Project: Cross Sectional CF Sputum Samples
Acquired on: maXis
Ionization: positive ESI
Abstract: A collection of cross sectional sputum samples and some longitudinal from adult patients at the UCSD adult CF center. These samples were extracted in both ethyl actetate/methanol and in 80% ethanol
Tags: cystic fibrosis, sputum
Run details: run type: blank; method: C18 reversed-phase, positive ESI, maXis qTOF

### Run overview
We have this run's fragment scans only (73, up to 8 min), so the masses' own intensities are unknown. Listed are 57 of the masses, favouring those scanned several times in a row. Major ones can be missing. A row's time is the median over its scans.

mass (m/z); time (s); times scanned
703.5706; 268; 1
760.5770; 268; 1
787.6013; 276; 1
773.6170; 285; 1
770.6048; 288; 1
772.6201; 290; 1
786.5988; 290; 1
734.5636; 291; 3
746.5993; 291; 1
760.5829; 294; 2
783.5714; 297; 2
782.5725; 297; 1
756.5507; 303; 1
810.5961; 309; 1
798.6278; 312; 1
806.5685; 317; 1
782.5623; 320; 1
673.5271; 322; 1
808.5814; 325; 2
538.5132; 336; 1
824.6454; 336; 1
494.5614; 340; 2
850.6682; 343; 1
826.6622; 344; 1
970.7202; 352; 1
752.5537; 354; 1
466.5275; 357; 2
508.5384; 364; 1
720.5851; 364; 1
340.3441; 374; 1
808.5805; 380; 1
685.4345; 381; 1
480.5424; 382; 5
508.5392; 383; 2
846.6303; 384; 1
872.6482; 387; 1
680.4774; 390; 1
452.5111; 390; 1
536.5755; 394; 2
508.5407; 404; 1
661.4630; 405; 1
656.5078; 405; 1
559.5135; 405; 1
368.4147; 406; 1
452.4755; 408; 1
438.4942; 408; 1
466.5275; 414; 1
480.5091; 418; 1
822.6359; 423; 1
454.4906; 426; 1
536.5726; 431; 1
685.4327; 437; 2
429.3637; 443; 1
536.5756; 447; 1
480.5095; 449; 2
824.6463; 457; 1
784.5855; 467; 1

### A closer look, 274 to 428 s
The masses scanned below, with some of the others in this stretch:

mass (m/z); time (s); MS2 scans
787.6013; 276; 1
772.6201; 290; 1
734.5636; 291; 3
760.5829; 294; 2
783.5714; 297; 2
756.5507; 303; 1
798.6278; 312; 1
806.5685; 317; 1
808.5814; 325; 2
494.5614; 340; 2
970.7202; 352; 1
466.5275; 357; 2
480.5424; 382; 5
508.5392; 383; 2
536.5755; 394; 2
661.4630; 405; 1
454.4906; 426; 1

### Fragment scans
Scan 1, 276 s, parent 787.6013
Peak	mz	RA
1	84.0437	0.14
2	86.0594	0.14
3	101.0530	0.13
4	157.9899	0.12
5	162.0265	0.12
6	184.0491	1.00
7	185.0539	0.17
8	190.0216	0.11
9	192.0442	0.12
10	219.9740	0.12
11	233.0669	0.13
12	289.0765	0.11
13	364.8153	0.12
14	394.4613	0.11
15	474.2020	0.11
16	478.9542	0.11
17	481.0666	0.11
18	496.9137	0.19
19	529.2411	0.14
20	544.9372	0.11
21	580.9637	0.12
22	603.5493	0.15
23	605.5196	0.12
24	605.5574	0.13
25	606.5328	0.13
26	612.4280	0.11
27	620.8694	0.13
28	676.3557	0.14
No formula scored well. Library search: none.

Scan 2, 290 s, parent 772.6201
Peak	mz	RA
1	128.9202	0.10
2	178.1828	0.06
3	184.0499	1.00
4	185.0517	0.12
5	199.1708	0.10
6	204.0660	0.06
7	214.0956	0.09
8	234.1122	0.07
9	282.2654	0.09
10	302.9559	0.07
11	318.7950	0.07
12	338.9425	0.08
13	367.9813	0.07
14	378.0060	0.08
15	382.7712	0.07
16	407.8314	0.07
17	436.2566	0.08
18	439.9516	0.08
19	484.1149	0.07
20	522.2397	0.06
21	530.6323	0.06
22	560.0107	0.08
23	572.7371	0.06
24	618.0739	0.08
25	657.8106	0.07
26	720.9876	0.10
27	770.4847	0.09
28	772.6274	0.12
A weak lead: PC 36:0, C44H88NO8P, [M+H-H2O]+. Estimated probability 0.58.
Assigned peaks:
204.0660 C11H10NO3+
234.1122 C13H16NO3+
772.6274 C44H87NO7P+ (precursor)

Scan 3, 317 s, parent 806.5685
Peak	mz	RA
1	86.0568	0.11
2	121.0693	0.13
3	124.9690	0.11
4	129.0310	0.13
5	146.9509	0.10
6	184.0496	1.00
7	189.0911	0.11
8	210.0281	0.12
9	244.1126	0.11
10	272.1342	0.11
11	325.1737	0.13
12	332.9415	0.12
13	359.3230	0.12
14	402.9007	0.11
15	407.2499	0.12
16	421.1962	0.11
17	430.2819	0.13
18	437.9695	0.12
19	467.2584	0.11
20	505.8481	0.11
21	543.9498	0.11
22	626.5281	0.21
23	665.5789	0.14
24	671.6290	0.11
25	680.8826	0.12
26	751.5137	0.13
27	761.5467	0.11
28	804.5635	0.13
Ion formula probably C46H81NO8P+.

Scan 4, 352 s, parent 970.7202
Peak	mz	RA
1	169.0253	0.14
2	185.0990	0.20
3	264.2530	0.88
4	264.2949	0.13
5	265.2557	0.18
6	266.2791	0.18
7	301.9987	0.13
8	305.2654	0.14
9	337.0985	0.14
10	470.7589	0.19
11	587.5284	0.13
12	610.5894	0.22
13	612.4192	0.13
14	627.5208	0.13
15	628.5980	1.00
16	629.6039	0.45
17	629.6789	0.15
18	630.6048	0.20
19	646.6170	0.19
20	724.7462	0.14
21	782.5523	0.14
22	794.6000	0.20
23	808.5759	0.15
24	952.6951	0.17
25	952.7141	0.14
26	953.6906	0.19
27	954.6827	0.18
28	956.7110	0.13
Likely the lipid Hex2Cer 42:3;O2 (C54H99NO13, [M+H]+). Estimated probability 0.75.
Assigned peaks:
301.9987 C6H8NO13+
337.0985 C9H21O13+
612.4192 C34H60O9+•
627.5208 C37H71O7+
646.6170 C42H80NO3+
724.7462 C51H96O+•
782.5523 C44H78O11+•
794.6000 C42H84NO12+
808.5759 C42H82NO13+
952.7141 C54H98NO12+ loss of H2O
953.6906 C54H97O13+ loss of NH3
954.6827 C53H96NO13+ loss of CH4

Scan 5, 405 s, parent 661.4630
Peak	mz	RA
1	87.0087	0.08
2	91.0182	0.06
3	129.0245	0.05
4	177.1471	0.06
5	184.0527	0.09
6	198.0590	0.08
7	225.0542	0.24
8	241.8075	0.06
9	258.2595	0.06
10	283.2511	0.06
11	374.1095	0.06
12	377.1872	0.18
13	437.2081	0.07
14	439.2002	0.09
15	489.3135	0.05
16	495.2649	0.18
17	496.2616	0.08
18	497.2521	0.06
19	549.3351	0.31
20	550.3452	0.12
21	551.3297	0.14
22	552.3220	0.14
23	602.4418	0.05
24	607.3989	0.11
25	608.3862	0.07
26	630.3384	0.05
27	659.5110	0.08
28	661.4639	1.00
Ion formula probably C37H66NaO8+. The call may need more than this one scan.

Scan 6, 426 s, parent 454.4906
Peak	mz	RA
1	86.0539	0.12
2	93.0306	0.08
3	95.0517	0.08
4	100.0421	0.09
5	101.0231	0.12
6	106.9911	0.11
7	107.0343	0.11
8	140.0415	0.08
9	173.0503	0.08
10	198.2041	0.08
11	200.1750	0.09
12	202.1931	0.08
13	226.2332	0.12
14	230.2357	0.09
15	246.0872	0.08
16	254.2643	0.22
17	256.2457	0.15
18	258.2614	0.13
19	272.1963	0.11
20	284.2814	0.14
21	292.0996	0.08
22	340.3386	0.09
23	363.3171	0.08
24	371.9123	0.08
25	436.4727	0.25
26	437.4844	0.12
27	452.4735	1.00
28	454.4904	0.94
No formula scored well. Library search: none.

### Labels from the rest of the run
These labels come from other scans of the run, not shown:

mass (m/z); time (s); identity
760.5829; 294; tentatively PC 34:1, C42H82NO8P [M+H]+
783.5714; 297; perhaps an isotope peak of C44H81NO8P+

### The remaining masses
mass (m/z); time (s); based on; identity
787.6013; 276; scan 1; unlabelled
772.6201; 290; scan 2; tentatively PC 36:0, C44H88NO8P [M+H-H2O]+
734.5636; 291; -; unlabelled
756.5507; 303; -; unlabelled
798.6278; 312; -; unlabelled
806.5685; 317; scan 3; tentatively C46H81NO8P+
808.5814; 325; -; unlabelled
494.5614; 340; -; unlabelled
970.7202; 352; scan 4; likely Hex2Cer 42:3;O2, C54H99NO13 [M+H]+
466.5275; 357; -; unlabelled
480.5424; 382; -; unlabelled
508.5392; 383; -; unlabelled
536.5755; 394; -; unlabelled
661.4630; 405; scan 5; tentatively C37H66NaO8+
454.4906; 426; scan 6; unlabelled